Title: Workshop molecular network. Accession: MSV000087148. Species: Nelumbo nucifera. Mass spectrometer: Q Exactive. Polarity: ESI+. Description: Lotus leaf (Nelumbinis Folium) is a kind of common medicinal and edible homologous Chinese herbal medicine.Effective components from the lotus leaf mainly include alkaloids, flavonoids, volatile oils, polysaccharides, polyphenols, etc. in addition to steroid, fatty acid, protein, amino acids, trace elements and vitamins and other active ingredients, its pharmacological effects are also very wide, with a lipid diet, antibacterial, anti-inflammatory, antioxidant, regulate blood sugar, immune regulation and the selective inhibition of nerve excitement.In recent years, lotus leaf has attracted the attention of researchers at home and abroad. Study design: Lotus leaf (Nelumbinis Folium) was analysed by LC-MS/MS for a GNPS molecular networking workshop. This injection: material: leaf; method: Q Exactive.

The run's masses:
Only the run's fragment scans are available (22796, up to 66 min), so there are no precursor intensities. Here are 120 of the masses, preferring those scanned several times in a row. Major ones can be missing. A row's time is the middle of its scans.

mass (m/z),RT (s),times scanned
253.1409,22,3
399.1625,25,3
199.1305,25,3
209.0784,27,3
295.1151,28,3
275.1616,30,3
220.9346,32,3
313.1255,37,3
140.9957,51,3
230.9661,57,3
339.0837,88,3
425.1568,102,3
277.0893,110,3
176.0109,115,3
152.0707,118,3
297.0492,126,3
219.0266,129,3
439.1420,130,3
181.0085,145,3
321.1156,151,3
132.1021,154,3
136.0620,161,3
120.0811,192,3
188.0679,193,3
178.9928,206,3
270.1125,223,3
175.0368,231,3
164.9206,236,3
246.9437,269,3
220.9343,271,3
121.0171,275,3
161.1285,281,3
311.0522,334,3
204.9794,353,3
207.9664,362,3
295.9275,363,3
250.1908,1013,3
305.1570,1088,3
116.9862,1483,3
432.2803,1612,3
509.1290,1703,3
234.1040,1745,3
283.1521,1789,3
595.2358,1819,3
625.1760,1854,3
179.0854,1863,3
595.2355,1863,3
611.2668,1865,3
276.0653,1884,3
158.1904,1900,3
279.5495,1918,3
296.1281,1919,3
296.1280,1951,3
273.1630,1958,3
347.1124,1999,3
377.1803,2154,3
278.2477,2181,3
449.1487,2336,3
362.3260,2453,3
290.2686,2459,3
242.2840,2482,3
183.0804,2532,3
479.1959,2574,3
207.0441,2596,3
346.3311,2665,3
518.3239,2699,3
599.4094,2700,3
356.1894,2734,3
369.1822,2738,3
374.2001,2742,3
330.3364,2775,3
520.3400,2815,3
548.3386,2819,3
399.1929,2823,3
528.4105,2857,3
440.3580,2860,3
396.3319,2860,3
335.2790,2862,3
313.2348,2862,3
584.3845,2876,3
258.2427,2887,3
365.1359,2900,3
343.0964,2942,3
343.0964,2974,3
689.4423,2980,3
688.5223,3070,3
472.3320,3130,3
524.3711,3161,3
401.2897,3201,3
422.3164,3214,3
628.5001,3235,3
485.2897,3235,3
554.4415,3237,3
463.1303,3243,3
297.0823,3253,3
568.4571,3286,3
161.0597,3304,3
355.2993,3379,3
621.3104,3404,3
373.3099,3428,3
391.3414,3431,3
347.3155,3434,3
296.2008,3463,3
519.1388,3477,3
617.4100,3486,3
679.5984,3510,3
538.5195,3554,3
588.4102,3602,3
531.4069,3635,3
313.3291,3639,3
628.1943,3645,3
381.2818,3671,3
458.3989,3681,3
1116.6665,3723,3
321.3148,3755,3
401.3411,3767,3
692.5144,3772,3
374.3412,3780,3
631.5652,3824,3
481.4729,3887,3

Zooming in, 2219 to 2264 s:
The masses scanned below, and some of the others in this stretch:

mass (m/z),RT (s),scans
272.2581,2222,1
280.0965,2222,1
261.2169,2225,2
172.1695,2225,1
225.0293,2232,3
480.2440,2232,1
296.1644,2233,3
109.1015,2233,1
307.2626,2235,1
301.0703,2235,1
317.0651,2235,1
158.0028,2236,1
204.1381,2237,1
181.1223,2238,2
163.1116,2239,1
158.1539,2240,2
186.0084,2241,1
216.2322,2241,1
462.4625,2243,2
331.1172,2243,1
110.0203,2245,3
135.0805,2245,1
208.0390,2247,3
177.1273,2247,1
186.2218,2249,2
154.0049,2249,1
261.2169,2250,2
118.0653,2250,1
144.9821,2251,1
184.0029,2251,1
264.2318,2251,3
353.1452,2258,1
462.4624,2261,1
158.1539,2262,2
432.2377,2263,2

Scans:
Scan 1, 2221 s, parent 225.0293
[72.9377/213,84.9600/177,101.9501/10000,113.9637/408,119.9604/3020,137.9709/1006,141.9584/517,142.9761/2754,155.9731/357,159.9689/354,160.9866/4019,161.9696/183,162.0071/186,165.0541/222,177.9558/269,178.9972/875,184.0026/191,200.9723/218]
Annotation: Likely inorganic or metal-containing ion. Estimated probability 0.80.

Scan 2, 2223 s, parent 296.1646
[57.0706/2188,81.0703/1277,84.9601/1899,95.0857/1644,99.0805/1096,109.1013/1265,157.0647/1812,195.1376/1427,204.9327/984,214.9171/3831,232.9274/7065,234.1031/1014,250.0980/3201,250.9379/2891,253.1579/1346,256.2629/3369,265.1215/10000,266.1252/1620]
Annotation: Composition C19H22NO2+; not identified further.

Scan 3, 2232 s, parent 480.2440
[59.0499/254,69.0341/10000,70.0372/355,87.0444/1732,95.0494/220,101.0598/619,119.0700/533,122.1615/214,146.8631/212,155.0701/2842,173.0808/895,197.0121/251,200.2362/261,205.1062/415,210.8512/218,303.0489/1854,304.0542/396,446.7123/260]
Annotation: Ion C21H38NO11+, likely [M+NH4]+ of C21H34O11; structure open. Estimated probability 0.96. Likely class: Carboxylic acids and derivatives.
Chance of each structure for C21H34O11 [M+NH4]+:
0.20 COC(=O)CC(C)OC(=O)CC(C)OC(=O)CC(C)OC(=O)CC(C)OC(=O)CC(C)O (in silico)
0.80 not listed
Peaks:
m/z 69.0341 C4H5O+
m/z 87.0444 C4H7O2+
m/z 101.0598 C5H9O2+
m/z 119.0700 C5H11O3+
m/z 155.0701 C8H11O3+
m/z 173.0808 C8H13O4+

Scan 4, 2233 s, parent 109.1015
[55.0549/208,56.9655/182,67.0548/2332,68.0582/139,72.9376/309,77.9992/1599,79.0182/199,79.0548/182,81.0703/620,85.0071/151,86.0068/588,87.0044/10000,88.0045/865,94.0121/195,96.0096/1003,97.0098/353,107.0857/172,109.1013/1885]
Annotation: Composition C8H13+; not identified further. May be an in-source fragment. Much of the strong signal is not assigned to this ion.

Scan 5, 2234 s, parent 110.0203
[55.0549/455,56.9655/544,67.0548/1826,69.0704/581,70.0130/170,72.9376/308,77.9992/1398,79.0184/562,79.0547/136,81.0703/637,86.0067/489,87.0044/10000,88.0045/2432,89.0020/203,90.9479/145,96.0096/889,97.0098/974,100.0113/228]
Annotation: Formula: undetermined. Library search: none.

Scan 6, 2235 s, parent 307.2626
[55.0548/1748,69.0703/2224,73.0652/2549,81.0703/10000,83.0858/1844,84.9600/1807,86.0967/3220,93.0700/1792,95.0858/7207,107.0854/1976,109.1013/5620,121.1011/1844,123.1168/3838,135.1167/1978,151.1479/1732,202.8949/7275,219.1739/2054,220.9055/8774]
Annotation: Fragments with one fitting formula: 151.1479 C11H19+, 135.1167 C10H15+, 123.1168 C9H15+, 121.1011 C9H13+, 109.1013 C8H13+, 107.0854 C8H11+, 95.0858 C7H11+, 93.0700 C7H9+, 86.0967 C5H12N+, 83.0858 C6H11+, 81.0703 C6H9+, 73.0652 C4H9O+, 69.0703 C5H9+. Often a marker: 86.0967 (leucine or isoleucine immonium); isomers are possible. Formula: undetermined. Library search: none.

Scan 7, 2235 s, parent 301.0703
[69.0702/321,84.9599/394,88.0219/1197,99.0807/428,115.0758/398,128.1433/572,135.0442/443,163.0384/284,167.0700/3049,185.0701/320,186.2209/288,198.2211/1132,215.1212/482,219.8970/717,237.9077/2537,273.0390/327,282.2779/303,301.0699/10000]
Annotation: Ion formula probably C16H13O6+.

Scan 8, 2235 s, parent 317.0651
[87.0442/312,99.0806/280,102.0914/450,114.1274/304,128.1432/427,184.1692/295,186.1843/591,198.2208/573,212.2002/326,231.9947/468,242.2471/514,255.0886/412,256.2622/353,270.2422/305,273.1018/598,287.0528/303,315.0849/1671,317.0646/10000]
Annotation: Fragments with one fitting formula: 114.1274 C7H16N+, 102.0914 C5H12NO+, 99.0806 C6H11O+, 87.0442 C4H7O2+. Formula: undetermined. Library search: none.

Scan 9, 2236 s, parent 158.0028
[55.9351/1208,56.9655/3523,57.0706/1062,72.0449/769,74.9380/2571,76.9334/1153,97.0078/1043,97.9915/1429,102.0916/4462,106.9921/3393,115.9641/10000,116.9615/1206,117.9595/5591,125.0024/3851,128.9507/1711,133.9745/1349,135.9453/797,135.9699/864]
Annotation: Likely inorganic or metal-containing ion. Estimated probability 0.80.

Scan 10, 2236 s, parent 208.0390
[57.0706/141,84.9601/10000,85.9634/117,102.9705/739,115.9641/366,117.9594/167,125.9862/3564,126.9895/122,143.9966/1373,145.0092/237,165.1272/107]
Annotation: Likely inorganic or metal-containing ion. Estimated probability 0.80.

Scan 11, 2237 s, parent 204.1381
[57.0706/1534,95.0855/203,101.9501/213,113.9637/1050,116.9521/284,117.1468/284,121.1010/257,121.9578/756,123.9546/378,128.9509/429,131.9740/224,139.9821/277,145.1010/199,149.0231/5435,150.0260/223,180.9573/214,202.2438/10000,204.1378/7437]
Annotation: Ion formula probably C13H18NO+. This spectrum alone may not be enough to confirm it. Much of the strong signal is not assigned to this ion.

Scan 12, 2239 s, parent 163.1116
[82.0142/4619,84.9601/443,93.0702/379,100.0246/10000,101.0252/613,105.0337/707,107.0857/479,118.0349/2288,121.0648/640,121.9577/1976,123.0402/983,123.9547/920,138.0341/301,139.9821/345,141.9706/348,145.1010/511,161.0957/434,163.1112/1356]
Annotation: Composition C11H15O+; not identified further. This ion alone may not settle the call. Much of the strong signal is not assigned to this ion.

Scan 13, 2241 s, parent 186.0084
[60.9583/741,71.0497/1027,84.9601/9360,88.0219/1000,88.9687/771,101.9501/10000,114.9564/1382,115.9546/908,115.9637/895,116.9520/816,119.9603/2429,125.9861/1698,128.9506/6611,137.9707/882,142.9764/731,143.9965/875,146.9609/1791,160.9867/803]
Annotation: Likely inorganic or metal-containing ion. Estimated probability 0.80.

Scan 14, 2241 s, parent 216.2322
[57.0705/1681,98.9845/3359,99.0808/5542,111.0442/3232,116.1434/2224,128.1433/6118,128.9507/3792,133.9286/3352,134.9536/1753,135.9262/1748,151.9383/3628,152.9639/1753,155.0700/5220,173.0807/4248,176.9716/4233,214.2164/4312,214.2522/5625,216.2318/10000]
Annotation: Ion C13H30NO+, likely [M+H]+ of C13H29NO; structure open. Much of the strong signal is not assigned to this ion.

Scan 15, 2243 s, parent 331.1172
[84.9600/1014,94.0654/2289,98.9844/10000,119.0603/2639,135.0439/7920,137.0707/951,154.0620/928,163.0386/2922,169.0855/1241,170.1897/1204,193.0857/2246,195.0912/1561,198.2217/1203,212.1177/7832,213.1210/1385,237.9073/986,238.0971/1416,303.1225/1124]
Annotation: Ion formula probably C18H19O6+.

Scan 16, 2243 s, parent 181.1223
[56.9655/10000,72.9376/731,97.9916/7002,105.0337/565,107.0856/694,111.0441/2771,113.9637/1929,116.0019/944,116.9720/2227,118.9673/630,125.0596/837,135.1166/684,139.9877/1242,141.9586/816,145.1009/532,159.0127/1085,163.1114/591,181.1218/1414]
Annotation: Composition C11H17O2+; not identified further. Much of the strong signal is not assigned to this ion.

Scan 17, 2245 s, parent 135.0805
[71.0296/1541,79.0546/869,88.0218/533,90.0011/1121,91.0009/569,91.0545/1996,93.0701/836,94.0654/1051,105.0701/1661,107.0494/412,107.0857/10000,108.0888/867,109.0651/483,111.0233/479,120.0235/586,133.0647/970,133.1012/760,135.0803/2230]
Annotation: Ion C9H11O+, likely [M+H]+ of C9H10O; structure open. Estimated probability 0.93. Likely class: Benzene and substituted derivatives.
Chance of each structure for C9H10O [M+H]+:
0.11 2,4-Dimethylbenzaldehyde, Cc1ccc(C=O)c(C)c1
0.09 3,4-Dimethylbenzaldehyde, Cc1ccc(C=O)cc1C
0.05 3,5-Dimethylbenzaldehyde, Cc1cc(C)cc(C=O)c1
0.04 2,3-Dimethylbenzaldehyde, Cc1cccc(C=O)c1C
0.71 not listed
Peaks:
m/z 79.0546 C6H7+ (loss of C3H4O)
m/z 91.0545 C7H7+ (loss of C2H4O)
m/z 93.0701 C7H9+ (loss of C2H2O)
m/z 105.0701 C8H9+ (loss of CH2O)
m/z 107.0494 C7H7O+ (loss of C2H4)
m/z 107.0857 C8H11+ (loss of CO)
m/z 109.0651 C7H9O+ (loss of C2H2)
m/z 135.0803 C9H11O+ precursor

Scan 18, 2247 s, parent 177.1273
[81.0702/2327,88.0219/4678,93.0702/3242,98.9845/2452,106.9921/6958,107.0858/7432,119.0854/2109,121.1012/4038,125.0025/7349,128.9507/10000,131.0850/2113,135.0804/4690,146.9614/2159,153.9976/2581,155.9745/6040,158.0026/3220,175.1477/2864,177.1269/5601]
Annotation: Composition C12H17O+; not identified further. Much of the strong signal is not assigned to this ion.

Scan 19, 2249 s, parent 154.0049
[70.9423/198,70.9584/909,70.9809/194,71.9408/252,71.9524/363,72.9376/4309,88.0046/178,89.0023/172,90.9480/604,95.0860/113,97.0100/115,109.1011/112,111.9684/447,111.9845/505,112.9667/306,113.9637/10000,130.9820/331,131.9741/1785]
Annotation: Likely inorganic or metal-containing ion. Estimated probability 0.80.

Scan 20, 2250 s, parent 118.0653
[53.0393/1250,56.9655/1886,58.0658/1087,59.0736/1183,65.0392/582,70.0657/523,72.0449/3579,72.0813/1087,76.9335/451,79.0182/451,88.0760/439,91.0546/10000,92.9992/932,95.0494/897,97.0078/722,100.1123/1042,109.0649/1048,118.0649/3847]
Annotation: Composition C8H8N+; not identified further. Estimated probability 0.94.
Peaks:
m/z 53.0393 C4H5+ (loss of C4H3N)
m/z 65.0392 C5H5+ (loss of C3H3N)
m/z 91.0546 C7H7+ (loss of HCN)
m/z 118.0649 C8H8N+ precursor

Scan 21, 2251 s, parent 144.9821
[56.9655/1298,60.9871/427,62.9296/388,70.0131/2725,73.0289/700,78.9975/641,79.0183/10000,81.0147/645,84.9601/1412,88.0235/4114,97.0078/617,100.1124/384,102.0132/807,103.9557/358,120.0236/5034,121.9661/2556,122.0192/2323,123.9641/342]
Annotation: Neutral losses: C2H4O2 to 84.9601. Formula: undetermined. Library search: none.

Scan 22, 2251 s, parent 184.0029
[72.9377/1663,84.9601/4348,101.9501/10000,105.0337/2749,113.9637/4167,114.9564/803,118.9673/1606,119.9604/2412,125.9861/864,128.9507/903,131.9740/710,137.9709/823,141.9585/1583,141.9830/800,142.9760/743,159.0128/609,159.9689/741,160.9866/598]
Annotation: Likely inorganic or metal-containing ion. Estimated probability 0.80.

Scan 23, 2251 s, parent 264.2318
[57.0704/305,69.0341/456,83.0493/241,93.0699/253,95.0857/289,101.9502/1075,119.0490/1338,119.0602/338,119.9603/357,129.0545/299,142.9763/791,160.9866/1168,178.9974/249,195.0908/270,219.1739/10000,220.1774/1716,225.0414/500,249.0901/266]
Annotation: Composition C17H30NO+; not identified further. Estimated probability 0.92. Likely class: Benzene and substituted derivatives.
Peaks:
m/z 69.0341 C4H5O+ (loss of C13H25N)
m/z 119.0490 C8H7O+
m/z 219.1739 C15H23O+ (loss of C2H7N)

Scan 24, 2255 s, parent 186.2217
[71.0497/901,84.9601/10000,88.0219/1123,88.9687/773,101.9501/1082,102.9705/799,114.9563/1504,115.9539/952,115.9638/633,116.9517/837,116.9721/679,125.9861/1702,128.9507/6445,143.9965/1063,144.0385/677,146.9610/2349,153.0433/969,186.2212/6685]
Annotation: Likely inorganic or metal-containing ion. Estimated probability 0.80.

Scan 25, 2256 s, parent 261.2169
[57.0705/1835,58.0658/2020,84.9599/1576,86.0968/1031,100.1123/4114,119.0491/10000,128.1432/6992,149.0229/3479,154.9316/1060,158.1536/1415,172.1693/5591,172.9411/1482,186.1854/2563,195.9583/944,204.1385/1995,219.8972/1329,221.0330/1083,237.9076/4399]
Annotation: Neutral losses: C2H5NO2 to 186.1854. Fragments with one fitting formula: 172.1693 C10H22NO+, 128.1432 C8H18N+, 100.1123 C6H14N+, 86.0968 C5H12N+. Candidate ion formulas, none certain: C13H29N2O3+, score 0.26. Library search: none.

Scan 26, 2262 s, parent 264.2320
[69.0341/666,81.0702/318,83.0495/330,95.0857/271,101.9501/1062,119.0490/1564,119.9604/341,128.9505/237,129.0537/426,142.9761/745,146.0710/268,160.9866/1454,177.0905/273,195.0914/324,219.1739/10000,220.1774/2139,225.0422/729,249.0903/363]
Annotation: Composition C17H30NO+; not identified further. Estimated probability 0.97.
Peaks:
m/z 69.0341 C4H5O+ (loss of C13H25N)
m/z 119.0490 C8H7O+
m/z 219.1739 C15H23O+ (loss of C2H7N)

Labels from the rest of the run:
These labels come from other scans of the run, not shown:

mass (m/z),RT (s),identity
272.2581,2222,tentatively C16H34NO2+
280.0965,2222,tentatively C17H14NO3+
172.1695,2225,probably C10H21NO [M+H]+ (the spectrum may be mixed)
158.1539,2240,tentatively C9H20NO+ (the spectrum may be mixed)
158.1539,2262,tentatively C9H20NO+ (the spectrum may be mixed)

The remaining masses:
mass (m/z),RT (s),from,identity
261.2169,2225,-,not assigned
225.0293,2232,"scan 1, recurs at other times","probably an inorganic or metal-containing ion (perhaps background, or a peak's tail)"
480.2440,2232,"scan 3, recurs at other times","probably C21H34O11 [M+NH4]+ (perhaps background, or a peak's tail)"
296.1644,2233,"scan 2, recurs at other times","probably C19H22NO2+ (perhaps background, or a peak's tail)"
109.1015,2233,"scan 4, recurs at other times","probably C8H13+ (the spectrum may be mixed) (perhaps background, or a peak's tail)"
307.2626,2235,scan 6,not assigned
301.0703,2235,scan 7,tentatively C16H13O6+
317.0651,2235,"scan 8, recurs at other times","not assigned (perhaps background, or a peak's tail)"
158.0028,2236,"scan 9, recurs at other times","probably an inorganic or metal-containing ion (perhaps background, or a peak's tail)"
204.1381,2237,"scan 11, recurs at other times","tentatively C13H18NO+ (the spectrum may be mixed) (perhaps background, or a peak's tail)"
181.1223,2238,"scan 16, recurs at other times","probably C11H17O2+ (the spectrum may be mixed) (perhaps background, or a peak's tail)"
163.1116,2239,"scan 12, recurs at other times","probably C11H15O+ (the spectrum may be mixed) (perhaps background, or a peak's tail)"
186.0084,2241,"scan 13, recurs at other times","probably an inorganic or metal-containing ion (perhaps background, or a peak's tail)"
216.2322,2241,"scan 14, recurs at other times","probably C13H29NO [M+H]+ (the spectrum may be mixed) (perhaps background, or a peak's tail)"
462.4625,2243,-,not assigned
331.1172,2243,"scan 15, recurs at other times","tentatively C18H19O6+ (perhaps background, or a peak's tail)"
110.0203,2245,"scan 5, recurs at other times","not assigned (perhaps background, or a peak's tail)"
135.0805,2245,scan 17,probably C9H10O [M+H]+
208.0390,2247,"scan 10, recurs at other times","probably an inorganic or metal-containing ion (perhaps background, or a peak's tail)"
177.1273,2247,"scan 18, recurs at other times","probably C12H17O+ (the spectrum may be mixed) (perhaps background, or a peak's tail)"
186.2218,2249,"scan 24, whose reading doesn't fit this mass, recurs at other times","not assigned (perhaps background, or a peak's tail)"
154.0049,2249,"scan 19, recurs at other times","probably an inorganic or metal-containing ion (perhaps background, or a peak's tail)"
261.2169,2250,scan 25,not assigned
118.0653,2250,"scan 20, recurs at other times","C8H8N+ (perhaps background, or a peak's tail)"
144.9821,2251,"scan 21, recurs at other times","not assigned (perhaps background, or a peak's tail)"
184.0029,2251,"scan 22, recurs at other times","probably an inorganic or metal-containing ion (perhaps background, or a peak's tail)"
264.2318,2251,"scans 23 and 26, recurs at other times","C17H30NO+ (perhaps background, or a peak's tail)"
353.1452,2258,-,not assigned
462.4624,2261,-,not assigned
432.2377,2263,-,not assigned